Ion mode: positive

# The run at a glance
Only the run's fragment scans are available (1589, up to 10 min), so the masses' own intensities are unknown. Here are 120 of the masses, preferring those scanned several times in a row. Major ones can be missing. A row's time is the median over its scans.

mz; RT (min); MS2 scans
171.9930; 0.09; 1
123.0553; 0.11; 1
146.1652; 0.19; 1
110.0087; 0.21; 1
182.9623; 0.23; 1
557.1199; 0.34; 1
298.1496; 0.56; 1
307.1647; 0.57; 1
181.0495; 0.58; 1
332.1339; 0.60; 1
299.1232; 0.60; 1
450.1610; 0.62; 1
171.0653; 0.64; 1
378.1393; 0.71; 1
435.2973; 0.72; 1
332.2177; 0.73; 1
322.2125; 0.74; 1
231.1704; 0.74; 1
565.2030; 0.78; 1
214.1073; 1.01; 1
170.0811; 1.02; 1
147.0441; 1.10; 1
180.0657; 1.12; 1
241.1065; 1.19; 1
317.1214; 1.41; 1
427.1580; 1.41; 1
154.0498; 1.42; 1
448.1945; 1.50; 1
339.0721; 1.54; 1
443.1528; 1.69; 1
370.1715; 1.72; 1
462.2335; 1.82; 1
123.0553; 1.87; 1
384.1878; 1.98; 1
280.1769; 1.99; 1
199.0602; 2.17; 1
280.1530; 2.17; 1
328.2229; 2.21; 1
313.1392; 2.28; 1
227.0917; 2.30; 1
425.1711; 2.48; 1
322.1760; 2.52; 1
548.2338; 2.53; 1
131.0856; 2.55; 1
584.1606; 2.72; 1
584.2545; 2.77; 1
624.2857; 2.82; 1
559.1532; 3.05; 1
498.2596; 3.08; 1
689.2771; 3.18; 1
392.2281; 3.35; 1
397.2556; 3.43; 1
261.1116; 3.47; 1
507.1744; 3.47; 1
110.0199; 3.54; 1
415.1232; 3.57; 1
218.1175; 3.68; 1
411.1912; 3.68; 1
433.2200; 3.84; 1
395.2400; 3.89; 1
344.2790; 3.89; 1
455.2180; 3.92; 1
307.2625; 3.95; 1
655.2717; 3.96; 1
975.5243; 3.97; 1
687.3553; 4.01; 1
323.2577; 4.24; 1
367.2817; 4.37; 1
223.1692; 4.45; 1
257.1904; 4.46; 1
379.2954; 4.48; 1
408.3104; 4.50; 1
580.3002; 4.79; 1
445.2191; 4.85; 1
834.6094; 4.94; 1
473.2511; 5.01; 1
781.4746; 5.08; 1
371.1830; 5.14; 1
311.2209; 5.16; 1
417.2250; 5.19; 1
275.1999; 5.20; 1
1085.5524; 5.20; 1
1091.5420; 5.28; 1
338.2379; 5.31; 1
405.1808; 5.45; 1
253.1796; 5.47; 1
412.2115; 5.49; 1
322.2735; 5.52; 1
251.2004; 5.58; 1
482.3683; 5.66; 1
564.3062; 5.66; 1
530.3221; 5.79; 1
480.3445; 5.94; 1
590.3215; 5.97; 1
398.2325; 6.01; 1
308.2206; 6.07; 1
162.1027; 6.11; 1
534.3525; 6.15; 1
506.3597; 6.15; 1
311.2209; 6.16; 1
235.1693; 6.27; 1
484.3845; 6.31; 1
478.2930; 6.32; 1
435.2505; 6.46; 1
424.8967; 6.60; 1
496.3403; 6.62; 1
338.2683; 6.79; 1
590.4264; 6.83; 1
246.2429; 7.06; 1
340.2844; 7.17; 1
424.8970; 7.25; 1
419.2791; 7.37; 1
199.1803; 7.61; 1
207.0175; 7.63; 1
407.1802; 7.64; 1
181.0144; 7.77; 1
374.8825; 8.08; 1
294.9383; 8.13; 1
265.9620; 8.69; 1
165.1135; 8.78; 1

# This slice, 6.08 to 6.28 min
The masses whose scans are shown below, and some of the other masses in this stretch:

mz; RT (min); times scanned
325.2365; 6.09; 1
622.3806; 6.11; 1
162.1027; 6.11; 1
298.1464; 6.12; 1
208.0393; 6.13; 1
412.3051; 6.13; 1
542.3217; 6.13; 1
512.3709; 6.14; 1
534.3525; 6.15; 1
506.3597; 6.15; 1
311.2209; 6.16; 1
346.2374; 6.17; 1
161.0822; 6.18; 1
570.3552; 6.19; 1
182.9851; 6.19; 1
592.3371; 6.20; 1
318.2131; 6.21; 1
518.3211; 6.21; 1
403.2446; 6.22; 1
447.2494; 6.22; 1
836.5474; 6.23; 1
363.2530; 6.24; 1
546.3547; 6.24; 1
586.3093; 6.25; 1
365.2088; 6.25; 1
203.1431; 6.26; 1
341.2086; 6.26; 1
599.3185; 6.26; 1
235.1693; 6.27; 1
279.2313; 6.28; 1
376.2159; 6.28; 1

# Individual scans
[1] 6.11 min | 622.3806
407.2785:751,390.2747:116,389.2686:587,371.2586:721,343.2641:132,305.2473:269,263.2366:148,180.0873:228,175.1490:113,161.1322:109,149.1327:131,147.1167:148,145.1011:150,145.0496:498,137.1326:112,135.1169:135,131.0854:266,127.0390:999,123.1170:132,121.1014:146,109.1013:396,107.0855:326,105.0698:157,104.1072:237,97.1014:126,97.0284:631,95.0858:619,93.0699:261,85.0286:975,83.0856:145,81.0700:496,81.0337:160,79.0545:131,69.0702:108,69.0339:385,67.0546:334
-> The ion is C30H56NO12+.
Peak assignments: m/z 67.0546 C5H7+ | m/z 69.0339 C4H5O+ | m/z 69.0702 C5H9+ | m/z 79.0545 C6H7+ | m/z 81.0337 C5H5O+ | m/z 81.0700 C6H9+ | m/z 83.0856 C6H11+ | m/z 85.0286 C4H5O2+ | m/z 93.0699 C7H9+ | m/z 95.0858 C7H11+ | m/z 97.0284 C5H5O2+ | m/z 97.1014 C7H13+ | m/z 105.0698 C8H9+ | m/z 107.0855 C8H11+ | m/z 109.1013 C8H13+ | m/z 121.1014 C9H13+ | m/z 123.1170 C9H15+ | m/z 127.0390 C6H7O3+ | m/z 131.0854 C10H11+ | m/z 135.1169 C10H15+ | m/z 137.1326 C10H17+ | m/z 145.0496 C6H9O4+ | m/z 145.1011 C11H13+ | m/z 147.1167 C11H15+ | m/z 149.1327 C11H17+ | m/z 161.1322 C12H17+ | m/z 175.1490 C13H19+ | m/z 180.0873 C6H14NO5+ | m/z 263.2366 C18H31O+ | m/z 305.2473 C20H33O2+

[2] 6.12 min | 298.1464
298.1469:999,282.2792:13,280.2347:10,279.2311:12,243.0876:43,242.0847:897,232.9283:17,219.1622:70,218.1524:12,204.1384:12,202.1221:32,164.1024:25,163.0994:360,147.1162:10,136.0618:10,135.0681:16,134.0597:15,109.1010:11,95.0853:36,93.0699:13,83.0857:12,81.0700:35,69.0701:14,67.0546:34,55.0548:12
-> Neutral losses: C4H8 to 242.0847. Ranked ion formulas (unconfirmed): C15H24NO3S+ 0.71. If right, neutral C15H23NO3S, [M+H]+. If C15H24NO3S+: peaks explained: 242.0847 C11H16NO3S+, 95.0853 C7H11+. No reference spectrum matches.

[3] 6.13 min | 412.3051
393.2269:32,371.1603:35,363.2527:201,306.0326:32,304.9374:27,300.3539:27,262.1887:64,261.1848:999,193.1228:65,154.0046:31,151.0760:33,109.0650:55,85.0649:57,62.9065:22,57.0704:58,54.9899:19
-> Tentative composition C23H42NO5+. Another ion of the same compound would help confirm this. Some main peaks are unassigned, so the spectrum may be mixed.

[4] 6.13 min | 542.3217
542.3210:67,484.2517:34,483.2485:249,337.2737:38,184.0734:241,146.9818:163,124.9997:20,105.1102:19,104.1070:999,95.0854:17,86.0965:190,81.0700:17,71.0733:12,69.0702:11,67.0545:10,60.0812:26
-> Ion C26H50NNaO7P+, likely [M+Na]+ of C26H50NO7P; structure open. Likely class: Glycerophospholipids.
Peak assignments: m/z 86.0965 C5H12N+ | m/z 104.1070 C5H14NO+ | m/z 146.9818 C2H5NaO4P+ | m/z 483.2485 C23H41NaO7P+ loss of C3H9N | m/z 542.3210 precursor

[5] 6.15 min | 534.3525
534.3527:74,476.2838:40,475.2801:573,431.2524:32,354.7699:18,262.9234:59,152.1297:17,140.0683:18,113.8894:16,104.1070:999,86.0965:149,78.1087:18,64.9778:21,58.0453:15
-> Ion C25H54NNaO7P+, likely [M+Na]+ of C25H54NO7P; structure open. Likely class: Glycerophospholipids.
Peak assignments: m/z 86.0965 C5H12N+ | m/z 104.1070 C5H14NO+ | m/z 475.2801 C22H45NaO7P+ loss of C3H9N | m/z 534.3527 precursor

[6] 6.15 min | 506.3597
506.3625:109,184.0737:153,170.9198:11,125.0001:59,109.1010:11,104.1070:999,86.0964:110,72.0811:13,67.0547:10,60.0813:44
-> Likely the lipid LPC O-18:2 (C26H52NO6P, [M+H]+).
Peak assignments: m/z 60.0813 C3H10N+ | m/z 86.0964 C5H12N+ | m/z 104.1070 C5H14NO+ | m/z 125.0001 C2H6O4P+ | m/z 184.0737 C5H15NO4P+ | m/z 506.3625 precursor

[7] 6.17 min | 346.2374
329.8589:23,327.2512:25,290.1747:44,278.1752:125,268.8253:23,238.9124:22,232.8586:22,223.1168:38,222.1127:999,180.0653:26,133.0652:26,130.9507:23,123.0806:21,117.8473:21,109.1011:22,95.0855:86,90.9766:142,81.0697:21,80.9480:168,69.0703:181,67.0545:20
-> The ion is C21H32NO3+.
Peak assignments: m/z 69.0703 C5H9+ | m/z 95.0855 C7H11+ | m/z 222.1127 C12H16NO3+ | m/z 278.1752 C16H24NO3+ loss of C5H8 | m/z 290.1747 C17H24NO3+ loss of C4H8

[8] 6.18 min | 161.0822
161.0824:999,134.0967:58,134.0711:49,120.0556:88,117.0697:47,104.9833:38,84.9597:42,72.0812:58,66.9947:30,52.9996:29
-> Tentative composition C8H9N4+.

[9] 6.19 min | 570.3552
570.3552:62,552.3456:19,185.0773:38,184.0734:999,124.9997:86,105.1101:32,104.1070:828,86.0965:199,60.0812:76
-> Level 3: LPC 22:5 | C30H52NO7P | [M+H]+. The chain is known only by its carbons and double bonds.
Peak assignments: m/z 60.0812 C3H10N+ | m/z 86.0965 C5H12N+ | m/z 104.1070 C5H14NO+ | m/z 124.9997 C2H6O4P+ | m/z 184.0734 C5H15NO4P+ | m/z 570.3552 precursor

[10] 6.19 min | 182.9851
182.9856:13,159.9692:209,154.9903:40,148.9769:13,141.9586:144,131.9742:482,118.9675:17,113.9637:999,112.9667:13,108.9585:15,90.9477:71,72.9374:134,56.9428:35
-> Reads as inorganic or metal-containing ion.

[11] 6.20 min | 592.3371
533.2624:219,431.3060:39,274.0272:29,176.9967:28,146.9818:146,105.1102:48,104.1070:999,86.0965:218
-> Appears at about the same time as scan 9, and together they fit one molecule, C30H52NO7P, as [M+H]+ there and [M+Na]+ here. Likely the lipid LPC 22:5 (C30H52NO7P, [M+Na]+).
Peak assignments: m/z 86.0965 C5H12N+ | m/z 104.1070 C5H14NO+ | m/z 146.9818 C2H5NaO4P+ | m/z 533.2624 C27H43NaO7P+ loss of C3H9N

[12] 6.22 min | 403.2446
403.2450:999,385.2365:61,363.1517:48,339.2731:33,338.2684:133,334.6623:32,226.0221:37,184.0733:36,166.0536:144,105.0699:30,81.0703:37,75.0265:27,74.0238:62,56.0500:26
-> By mass alone: 105.0699 C8H9+, 81.0703 C6H9+, 74.0238 C2H4NO2+, 56.0500 C3H6N+. No formula scored well. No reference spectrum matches.

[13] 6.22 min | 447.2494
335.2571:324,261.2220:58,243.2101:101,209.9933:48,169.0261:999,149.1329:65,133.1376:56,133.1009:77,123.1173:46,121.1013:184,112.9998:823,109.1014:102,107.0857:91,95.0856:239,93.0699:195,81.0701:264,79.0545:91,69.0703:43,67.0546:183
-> Ion C22H40O7P+, likely [M+H]+ of C22H39O7P; structure open. Likely class: Glycerophospholipids.
Peak assignments: m/z 67.0546 C5H7+ | m/z 69.0703 C5H9+ | m/z 79.0545 C6H7+ | m/z 81.0701 C6H9+ | m/z 93.0699 C7H9+ | m/z 95.0856 C7H11+ | m/z 107.0857 C8H11+ | m/z 109.1014 C8H13+ | m/z 112.9998 CH6O4P+ | m/z 121.1013 C9H13+ | m/z 123.1173 C9H15+ | m/z 133.1009 C10H13+ | m/z 149.1329 C11H17+ | m/z 169.0261 C4H10O5P+ | m/z 243.2101 C18H27+ | m/z 261.2220 C18H29O+ | m/z 335.2571 C21H35O3+
Structure candidates for C22H39O7P [M+H]+, most likely first: CCC=CCC=CCC=CCCCCCCCC(=O)OCC(O)COP(=O)(O)OC (in silico), p=0.11 | CCC=CCC=CCC=CCCCCCCCC(=O)OC(CO)COP(=O)(O)OC (in silico), p=0.04 | none of these, p=0.85

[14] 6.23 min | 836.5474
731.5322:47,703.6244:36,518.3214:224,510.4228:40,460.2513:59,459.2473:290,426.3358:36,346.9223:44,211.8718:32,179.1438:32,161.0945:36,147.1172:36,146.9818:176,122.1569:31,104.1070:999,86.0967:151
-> By mass alone: 104.1070 C5H14NO+, 86.0967 C5H12N+. Possible markers: 104.1070 (choline), 86.0967 (leucine or isoleucine immonium). No formula scored well. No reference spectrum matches.

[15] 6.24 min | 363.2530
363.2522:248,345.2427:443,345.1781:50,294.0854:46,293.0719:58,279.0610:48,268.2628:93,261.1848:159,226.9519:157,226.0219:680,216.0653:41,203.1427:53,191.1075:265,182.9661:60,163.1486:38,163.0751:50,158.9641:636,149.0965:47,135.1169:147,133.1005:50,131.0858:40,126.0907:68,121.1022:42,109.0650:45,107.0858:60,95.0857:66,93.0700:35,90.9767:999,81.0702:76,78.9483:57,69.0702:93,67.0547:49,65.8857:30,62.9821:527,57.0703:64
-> Tentative composition C22H35O4+. Some main peaks are unassigned, so the spectrum may be mixed.

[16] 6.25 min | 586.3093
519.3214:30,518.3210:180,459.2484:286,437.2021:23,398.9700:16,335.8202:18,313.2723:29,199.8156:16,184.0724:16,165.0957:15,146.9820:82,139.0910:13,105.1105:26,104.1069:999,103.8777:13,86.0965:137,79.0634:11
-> By mass alone: 104.1069 C5H14NO+, 86.0965 C5H12N+. Possible markers: 104.1069 (choline). No formula scored well. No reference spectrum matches.

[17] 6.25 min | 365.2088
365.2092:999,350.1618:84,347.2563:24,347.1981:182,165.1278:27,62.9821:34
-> Neutral losses: H2O to 347.1981. By mass alone: 165.1278 C11H17O+. No formula scored well. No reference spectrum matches.

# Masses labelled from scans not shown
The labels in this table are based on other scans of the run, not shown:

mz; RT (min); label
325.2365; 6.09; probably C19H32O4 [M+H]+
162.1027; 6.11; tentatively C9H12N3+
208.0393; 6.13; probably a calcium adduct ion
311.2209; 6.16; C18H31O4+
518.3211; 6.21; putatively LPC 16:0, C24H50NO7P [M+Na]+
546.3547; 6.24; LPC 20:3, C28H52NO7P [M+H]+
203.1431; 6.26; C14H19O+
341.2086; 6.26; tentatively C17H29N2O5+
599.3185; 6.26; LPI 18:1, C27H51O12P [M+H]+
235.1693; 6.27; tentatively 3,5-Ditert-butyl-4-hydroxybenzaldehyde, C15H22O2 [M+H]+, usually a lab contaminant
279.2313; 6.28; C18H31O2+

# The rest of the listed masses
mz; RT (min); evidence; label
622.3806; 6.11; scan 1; C30H56NO12+
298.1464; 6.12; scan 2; not assigned
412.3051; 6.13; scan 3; tentatively C23H42NO5+ (the spectrum may be mixed)
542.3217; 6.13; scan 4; probably C26H50NO7P [M+Na]+
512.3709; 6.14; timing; probably [M+H]+ of the molecule that gives 534.3525 (C25H54NO7P)
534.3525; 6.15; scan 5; probably C25H54NO7P [M+Na]+
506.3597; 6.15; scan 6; likely LPC O-18:2, C26H52NO6P [M+H]+
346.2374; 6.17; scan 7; C21H32NO3+
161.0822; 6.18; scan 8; tentatively C8H9N4+
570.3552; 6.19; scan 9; LPC 22:5, C30H52NO7P [M+H]+
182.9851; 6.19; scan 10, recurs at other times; probably an inorganic or metal-containing ion (perhaps background, or a peak's tail)
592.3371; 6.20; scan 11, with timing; probably [M+Na]+ of the molecule that gives 570.3552 (LPC 22:5)
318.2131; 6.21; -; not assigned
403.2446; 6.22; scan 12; not assigned
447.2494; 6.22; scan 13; probably C22H39O7P [M+H]+
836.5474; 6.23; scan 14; not assigned
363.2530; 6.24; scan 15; tentatively C22H35O4+ (the spectrum may be mixed)
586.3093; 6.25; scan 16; not assigned
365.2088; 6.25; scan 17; not assigned
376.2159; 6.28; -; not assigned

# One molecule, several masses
- At 6.15 min, 2 masses probably come from one molecule, C25H54NO7P: 534.3525 [M+Na]+ and 512.3709 [M+H]+.
- At 6.19 min, 2 masses probably come from one molecule, LPC 22:5 (C30H52NO7P): 570.3552 [M+H]+ and 592.3371 [M+Na]+.